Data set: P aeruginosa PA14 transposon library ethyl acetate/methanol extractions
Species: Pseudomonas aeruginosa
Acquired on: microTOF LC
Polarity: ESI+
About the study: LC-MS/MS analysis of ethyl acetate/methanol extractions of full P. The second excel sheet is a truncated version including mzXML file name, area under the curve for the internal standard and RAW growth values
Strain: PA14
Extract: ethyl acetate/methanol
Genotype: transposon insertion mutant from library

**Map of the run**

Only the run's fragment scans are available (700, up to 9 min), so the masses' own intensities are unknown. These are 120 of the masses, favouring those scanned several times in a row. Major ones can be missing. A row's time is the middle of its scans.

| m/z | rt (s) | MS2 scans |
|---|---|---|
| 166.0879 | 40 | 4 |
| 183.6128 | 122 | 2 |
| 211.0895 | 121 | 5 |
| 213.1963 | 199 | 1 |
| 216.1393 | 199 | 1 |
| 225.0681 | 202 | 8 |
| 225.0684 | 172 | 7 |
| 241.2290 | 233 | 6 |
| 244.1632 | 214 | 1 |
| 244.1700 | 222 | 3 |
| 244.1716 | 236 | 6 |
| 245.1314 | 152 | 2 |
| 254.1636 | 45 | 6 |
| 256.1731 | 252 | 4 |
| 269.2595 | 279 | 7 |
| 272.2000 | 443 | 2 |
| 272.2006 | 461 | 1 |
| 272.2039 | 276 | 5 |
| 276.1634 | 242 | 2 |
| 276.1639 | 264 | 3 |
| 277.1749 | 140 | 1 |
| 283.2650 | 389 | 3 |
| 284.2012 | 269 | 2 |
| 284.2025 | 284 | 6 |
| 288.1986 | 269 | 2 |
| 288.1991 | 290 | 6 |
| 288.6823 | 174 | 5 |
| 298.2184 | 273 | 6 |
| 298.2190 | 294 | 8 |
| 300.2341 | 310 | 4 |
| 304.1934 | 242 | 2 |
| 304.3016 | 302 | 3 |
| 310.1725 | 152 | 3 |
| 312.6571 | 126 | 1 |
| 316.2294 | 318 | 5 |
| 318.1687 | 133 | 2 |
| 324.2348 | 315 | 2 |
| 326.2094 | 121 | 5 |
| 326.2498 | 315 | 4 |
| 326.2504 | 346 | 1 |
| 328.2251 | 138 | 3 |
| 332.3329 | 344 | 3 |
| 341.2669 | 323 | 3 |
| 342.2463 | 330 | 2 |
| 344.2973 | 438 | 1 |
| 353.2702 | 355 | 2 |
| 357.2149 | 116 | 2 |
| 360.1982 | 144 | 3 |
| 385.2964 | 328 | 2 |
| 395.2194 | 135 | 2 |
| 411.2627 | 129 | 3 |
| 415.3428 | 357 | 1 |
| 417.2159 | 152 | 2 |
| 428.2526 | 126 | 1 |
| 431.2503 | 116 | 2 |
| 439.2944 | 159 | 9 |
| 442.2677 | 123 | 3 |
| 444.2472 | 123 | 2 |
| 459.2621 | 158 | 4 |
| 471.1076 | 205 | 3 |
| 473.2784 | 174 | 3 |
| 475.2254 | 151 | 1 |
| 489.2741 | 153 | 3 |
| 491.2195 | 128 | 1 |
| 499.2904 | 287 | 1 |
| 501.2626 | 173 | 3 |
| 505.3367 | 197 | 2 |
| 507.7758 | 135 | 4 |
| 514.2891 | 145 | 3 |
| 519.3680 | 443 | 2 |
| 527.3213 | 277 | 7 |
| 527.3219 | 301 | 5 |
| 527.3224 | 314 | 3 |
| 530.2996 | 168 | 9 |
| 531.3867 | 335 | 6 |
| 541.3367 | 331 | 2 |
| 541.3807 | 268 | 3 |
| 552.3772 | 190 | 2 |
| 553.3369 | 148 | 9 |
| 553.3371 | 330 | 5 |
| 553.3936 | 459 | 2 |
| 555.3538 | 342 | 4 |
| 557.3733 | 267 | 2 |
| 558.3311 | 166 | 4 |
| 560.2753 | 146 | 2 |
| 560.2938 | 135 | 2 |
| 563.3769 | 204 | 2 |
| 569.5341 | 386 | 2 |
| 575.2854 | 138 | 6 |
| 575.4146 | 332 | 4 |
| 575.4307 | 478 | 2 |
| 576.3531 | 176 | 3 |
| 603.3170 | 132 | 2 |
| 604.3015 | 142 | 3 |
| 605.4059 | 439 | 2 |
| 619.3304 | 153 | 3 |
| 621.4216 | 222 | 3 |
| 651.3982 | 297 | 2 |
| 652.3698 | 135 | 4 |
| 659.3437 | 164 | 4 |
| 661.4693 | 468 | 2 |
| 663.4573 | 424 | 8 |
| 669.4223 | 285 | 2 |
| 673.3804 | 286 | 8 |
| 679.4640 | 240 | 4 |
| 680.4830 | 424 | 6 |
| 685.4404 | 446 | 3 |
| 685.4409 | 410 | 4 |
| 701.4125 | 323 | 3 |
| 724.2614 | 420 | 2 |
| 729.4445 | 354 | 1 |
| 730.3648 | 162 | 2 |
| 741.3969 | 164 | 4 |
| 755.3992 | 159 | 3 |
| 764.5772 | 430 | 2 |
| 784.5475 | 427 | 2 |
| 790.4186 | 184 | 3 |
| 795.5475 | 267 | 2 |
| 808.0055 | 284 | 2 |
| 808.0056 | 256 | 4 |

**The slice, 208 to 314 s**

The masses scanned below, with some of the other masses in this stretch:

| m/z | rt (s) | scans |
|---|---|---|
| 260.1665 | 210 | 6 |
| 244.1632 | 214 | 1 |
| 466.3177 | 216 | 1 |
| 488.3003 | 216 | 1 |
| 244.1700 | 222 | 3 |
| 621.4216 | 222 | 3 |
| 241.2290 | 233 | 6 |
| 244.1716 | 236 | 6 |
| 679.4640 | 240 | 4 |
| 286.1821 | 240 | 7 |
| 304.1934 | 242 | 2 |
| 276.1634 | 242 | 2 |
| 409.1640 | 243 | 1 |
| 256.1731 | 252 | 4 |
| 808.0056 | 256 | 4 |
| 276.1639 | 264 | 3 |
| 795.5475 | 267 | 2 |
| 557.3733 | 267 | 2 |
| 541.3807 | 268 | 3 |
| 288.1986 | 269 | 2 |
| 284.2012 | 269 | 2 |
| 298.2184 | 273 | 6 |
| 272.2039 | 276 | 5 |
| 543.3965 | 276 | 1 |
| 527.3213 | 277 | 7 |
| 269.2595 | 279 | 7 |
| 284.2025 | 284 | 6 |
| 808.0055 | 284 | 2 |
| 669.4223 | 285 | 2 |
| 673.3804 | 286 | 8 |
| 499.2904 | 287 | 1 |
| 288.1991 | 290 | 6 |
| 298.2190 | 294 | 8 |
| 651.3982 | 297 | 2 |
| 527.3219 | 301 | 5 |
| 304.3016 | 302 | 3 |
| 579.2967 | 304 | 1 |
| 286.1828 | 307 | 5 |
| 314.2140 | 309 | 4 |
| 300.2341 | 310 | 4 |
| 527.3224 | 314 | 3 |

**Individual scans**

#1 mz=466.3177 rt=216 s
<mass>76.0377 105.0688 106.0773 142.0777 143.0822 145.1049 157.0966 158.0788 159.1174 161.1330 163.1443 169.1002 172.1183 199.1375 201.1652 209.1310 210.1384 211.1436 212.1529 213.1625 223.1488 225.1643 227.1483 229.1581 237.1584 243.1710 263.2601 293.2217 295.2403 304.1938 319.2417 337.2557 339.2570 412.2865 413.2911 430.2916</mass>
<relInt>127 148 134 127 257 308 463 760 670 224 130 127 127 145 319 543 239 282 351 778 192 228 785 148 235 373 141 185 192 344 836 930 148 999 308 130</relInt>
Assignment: [M+H]+ of C26H43NO6, probably glycocholic acid, CC(CCC(=O)NCC(=O)O)C1CCC2C3C(O)CC4CC(O)CCC4(C)C3CC(O)C12C. Likely class: Steroids and steroid derivatives.
Fragment ions: 76.0377: C2H6NO2+; 105.0688: C8H9+; 159.1174: C12H15+; 161.1330: C12H17+; 169.1002: C13H13+; 201.1652: C15H21+; 209.1310: C16H17+; 213.1625: C16H21+; 223.1488: C17H19+; 225.1643: C17H21+; 229.1581: C16H21O+; 304.1938: C18H26NO3+ loss of C8H18O3; 319.2417: C24H31+; 412.2865: C26H38NO3+ loss of 3 H2O; 430.2916: C26H40NO4+ loss of 2 H2O
Possible structures for C26H43NO6 [M+H]+ (probability): glycocholic acid, CC(CCC(=O)NCC(=O)O)C1CCC2C3C(O)CC4CC(O)CCC4(C)C3CC(O)C12C (84%); something else (16%)

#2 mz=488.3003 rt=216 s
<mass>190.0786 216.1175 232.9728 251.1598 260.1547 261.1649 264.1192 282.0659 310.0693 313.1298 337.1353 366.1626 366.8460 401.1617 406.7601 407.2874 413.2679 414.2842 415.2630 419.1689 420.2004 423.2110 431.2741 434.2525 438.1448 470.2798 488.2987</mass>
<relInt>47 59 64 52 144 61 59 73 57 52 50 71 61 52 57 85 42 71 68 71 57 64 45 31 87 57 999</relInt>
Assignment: Comes out with scan 1, and together they fit one molecule, C26H43NO6, as [M+H]+ there and [M+Na]+ here. That would make the ion C26H43NNaO6+.

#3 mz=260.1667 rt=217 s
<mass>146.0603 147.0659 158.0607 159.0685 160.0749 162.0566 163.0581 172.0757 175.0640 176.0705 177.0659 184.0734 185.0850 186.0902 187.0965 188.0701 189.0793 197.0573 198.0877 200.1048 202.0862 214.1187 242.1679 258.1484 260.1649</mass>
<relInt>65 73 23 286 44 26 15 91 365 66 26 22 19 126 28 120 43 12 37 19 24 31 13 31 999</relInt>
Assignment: Likely calcium adduct ion: CaC15H26N+.

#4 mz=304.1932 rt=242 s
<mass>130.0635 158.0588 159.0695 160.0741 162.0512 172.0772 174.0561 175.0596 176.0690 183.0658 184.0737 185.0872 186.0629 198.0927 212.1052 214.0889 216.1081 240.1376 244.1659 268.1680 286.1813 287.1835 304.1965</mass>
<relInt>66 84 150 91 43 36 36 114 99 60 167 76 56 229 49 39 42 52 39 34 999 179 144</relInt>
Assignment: Tentative composition C18H26NO3+.
Fragment ions: 130.0635: C9H8N+ loss of C9H18O3; 158.0588: C10H8NO+ loss of C8H18O2; 160.0741: C10H10NO+ loss of C8H16O2; 176.0690: C10H10NO2+ loss of C8H16O; 240.1376: C16H18NO+; 286.1813: C18H24NO2+ loss of H2O

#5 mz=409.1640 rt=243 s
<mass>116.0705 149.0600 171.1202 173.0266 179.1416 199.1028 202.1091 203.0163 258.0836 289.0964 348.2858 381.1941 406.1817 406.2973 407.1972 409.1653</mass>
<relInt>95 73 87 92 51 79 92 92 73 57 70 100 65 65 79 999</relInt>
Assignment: Composition C22H26NaO6+; not identified further. This ion alone may not settle the call.

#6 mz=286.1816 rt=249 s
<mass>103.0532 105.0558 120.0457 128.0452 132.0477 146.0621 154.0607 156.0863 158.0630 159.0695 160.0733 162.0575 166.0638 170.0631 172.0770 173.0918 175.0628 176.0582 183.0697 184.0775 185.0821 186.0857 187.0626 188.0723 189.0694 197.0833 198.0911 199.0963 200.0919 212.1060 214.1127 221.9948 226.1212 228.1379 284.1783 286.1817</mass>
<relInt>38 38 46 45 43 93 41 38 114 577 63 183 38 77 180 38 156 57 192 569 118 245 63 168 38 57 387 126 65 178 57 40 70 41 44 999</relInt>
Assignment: Tentatively 1-hydroxy-2-(non-1-en-1-yl)quinolin-4-one, CCCCCCCC=Cc1cc(=O)c2ccccc2n1O (C18H23NO2, [M+H]+). Likely class: Quinolines and derivatives.
Fragment ions: 103.0532: C8H7+ loss of C10H17NO2; 120.0457: C7H6NO+ loss of C11H18O; 172.0770: C11H10NO+ loss of C7H14O; 184.0775: C12H10NO+ loss of C6H14O; 188.0723: C11H10NO2+ loss of C7H14; 198.0911: C13H12NO+ loss of C5H12O; 212.1060: C14H14NO+ loss of C4H10O; 226.1212: C15H16NO+ loss of C3H8O; 228.1379: C15H18NO+ loss of C3H6O
Possible structures for C18H23NO2 [M+H]+ (probability): 1-hydroxy-2-(non-1-en-1-yl)quinolin-4-one, CCCCCCCC=Cc1cc(=O)c2ccccc2n1O (55%); CCCCCC=CCc1c(C)c(O)c2ccccc2[n+]1[O-] (17%); something else (28%)

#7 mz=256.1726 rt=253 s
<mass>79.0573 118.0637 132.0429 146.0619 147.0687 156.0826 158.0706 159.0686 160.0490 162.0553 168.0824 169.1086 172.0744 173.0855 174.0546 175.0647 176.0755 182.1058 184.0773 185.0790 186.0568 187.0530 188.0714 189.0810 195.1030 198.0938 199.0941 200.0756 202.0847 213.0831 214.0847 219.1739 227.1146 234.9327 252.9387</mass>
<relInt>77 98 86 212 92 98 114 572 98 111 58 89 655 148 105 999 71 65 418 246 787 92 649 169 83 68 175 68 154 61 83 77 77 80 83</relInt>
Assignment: Tentative composition C17H22NO+. Much of the strong signal is not assigned to this ion.

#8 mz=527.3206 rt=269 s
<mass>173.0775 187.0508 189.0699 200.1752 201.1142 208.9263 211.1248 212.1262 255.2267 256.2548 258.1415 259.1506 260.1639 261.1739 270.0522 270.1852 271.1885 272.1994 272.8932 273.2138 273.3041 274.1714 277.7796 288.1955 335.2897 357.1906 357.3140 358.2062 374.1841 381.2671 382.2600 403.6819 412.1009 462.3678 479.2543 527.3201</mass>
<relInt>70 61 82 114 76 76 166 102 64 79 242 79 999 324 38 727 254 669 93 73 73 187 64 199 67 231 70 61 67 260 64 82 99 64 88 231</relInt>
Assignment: Tentatively Rha-C10-C10, CCCCCCCC(CC(=O)O)OC(=O)CC(CCCCCCC)OC1OC(C)C(O)C(O)C1O or a related isomer (C26H48O9, [M+Na]+). A better scan would help confirm this.
Fragment ions: 173.0775: C6H14NaO4+; 189.0699: C15H9+; 201.1142: C10H17O4+; 335.2897: C20H40NaO2+ loss of C6H8O7; 381.2671: C22H37O5+; 527.3201: precursor

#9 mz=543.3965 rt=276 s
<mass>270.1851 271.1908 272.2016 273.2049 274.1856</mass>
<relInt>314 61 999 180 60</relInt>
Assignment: Tentative composition C36H51N2O2+.
Fragment ions: 270.1851: C18H24NO+; 272.2016: C18H26NO+

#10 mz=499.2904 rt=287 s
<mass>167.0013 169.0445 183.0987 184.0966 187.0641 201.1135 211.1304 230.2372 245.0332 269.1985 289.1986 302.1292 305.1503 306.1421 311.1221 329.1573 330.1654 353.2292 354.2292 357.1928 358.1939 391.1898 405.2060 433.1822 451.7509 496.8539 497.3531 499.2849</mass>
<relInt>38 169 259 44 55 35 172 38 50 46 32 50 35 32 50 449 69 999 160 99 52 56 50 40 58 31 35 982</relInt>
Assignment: Tentatively CCCCCCCC(CC(=O)O)OC(=O)CC(CCCCC)OC1OC(C)C(O)C(O)C1O or a related isomer (C24H44O9, [M+Na]+). Likely class: Fatty Acyls.
Fragment ions: 183.0987: C8H16NaO3+; 353.2292: C18H34NaO5+ loss of C6H10O4; 357.1928: C18H29O7+; 391.1898: C16H32NaO9+ loss of C8H12; 405.2060: C17H34NaO9+ loss of C7H10; 499.2849: precursor
Possible structures for C24H44O9 [M+Na]+ (probability): CCCCCCCC(CC(=O)O)OC(=O)CC(CCCCC)OC1OC(C)C(O)C(O)C1O (14%); CCCCCCCC(CC(=O)OC(CCCCC)CC(=O)O)OC1OC(C)C(O)C(O)C1O (in silico) (5%); something else (81%)

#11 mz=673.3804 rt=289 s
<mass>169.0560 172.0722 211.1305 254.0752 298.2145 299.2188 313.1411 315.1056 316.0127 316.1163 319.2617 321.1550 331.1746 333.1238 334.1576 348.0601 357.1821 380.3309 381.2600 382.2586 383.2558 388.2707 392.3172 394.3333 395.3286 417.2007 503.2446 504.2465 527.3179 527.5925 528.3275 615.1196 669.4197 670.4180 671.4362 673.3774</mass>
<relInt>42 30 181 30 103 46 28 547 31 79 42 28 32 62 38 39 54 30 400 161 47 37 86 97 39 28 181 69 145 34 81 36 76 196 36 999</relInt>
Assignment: Tentatively Rha-Rha-C10-C10, CCCCCCCC(CC(=O)O)OC(=O)CC(CCCCCCC)OC1OC(C)C(O)C(O)C1OC1OC(C)C(O)C(O)C1O or a related isomer (C32H58O13, [M+Na]+). Likely class: Fatty Acyls.
Fragment ions: 395.3286: C26H44NaO+; 417.2007: C16H33O12+; 527.3179: C26H48NaO9+ loss of C6H10O4; 673.3774: precursor

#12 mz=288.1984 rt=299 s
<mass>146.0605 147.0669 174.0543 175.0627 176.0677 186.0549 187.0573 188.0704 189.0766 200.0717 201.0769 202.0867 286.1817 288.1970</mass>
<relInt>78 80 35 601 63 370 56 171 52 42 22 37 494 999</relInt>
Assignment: Likely calcium adduct ion: CaC17H30N+.

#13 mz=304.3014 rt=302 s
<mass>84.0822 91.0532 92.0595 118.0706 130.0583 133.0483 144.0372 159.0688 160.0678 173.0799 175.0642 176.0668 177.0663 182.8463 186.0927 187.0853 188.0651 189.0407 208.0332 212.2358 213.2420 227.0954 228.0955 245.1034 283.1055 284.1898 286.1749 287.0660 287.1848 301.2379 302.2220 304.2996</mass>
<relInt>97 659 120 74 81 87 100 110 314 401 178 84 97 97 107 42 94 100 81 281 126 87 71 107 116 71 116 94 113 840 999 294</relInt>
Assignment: Tentative composition C21H38N+. Much of the strong signal is not assigned to this ion.

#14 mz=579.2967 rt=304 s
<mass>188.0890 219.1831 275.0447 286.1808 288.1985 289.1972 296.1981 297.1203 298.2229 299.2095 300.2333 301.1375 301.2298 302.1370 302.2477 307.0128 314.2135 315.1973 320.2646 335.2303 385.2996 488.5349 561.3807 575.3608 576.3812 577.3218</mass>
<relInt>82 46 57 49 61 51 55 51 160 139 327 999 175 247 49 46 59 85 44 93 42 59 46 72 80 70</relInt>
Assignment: Tentative composition C32H44NaO8+. A better scan would help confirm this.
Fragment ions: 289.1972: C22H25+; 301.1375: C16H22NaO4+; 315.1973: C20H27O3+

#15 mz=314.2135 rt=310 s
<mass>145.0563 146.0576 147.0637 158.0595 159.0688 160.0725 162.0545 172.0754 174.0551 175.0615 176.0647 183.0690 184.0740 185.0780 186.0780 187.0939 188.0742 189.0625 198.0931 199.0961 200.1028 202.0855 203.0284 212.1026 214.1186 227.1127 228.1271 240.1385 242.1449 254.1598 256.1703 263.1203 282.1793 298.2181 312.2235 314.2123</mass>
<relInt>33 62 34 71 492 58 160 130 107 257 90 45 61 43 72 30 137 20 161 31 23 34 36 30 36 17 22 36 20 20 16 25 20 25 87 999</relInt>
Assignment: C20H28NO2+; most likely C20H27NO2 as [M+H]+. No structure assigned. Likely class: Quinolines and derivatives.
Fragment ions: 158.0595: C10H8NO+ loss of C10H20O; 162.0545: C9H8NO2+ loss of C11H20; 172.0754: C11H10NO+ loss of C9H18O; 174.0551: C10H8NO2+ loss of C10H20; 198.0931: C13H12NO+ loss of C7H16O; 202.0855: C12H12NO2+ loss of C8H16; 240.1385: C16H18NO+ loss of C4H10O; 314.2123: precursor

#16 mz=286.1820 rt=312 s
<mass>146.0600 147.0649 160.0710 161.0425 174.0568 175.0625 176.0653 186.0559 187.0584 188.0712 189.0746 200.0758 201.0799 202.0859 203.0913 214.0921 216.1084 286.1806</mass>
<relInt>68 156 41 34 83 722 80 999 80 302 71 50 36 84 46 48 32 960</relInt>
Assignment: Likely calcium adduct ion: CaC15H29NNa+.

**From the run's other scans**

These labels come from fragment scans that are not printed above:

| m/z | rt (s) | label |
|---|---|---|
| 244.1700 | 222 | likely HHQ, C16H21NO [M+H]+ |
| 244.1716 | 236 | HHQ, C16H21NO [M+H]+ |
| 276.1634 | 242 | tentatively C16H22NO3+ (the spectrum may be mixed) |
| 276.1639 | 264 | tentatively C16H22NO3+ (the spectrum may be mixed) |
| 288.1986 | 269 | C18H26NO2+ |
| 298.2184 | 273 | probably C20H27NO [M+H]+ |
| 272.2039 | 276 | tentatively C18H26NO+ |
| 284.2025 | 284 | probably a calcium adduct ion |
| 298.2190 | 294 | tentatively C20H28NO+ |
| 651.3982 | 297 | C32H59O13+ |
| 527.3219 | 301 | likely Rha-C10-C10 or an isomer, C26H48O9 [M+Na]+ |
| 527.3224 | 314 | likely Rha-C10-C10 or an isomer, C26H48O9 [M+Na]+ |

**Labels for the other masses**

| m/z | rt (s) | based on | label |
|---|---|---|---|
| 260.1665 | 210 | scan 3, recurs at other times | probably a calcium adduct ion (perhaps background, or a peak's tail) |
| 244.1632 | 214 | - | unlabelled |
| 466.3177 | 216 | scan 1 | likely glycocholic acid, C26H43NO6 [M+H]+ |
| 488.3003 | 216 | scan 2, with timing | probably [M+Na]+ of the molecule that gives 466.3177 (likely glycocholic acid) |
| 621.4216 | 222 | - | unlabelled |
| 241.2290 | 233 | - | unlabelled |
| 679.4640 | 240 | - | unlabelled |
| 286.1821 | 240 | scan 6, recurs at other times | tentatively 1-hydroxy-2-(non-1-en-1-yl)quinolin-4-one, C18H23NO2 [M+H]+ (perhaps background, or a peak's tail) |
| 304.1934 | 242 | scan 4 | tentatively C18H26NO3+ |
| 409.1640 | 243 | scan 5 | probably C22H26NaO6+ |
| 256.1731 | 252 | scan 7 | tentatively C17H22NO+ (the spectrum may be mixed) |
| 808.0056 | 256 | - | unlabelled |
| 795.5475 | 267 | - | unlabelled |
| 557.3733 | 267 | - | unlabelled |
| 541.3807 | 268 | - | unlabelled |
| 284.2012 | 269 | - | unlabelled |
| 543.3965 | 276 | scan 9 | tentatively C36H51N2O2+ |
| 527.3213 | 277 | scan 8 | tentatively Rha-C10-C10 or an isomer, C26H48O9 [M+Na]+ |
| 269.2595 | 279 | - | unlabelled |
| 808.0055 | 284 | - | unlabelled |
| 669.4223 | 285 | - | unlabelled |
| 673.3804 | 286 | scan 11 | tentatively Rha-Rha-C10-C10 or an isomer, C32H58O13 [M+Na]+ |
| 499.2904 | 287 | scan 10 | tentatively CCCCCCCC(CC(=O)O)OC(=O)CC(CCCCC)OC1OC(C)C(O)C(O)C1O or an isomer, C24H44O9 [M+Na]+ |
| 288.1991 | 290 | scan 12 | probably a calcium adduct ion |
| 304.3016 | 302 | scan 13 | tentatively C21H38N+ (the spectrum may be mixed) |
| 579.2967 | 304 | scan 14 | tentatively C32H44NaO8+ |
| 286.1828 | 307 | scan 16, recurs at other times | probably a calcium adduct ion (perhaps background, or a peak's tail) |
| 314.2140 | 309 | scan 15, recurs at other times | probably C20H27NO2 [M+H]+ (perhaps background, or a peak's tail) |
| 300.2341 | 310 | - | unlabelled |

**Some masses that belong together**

- At 216 s, 2 masses probably come from one molecule, likely glycocholic acid (C26H43NO6): 466.3177 [M+H]+ and 488.3003 [M+Na]+.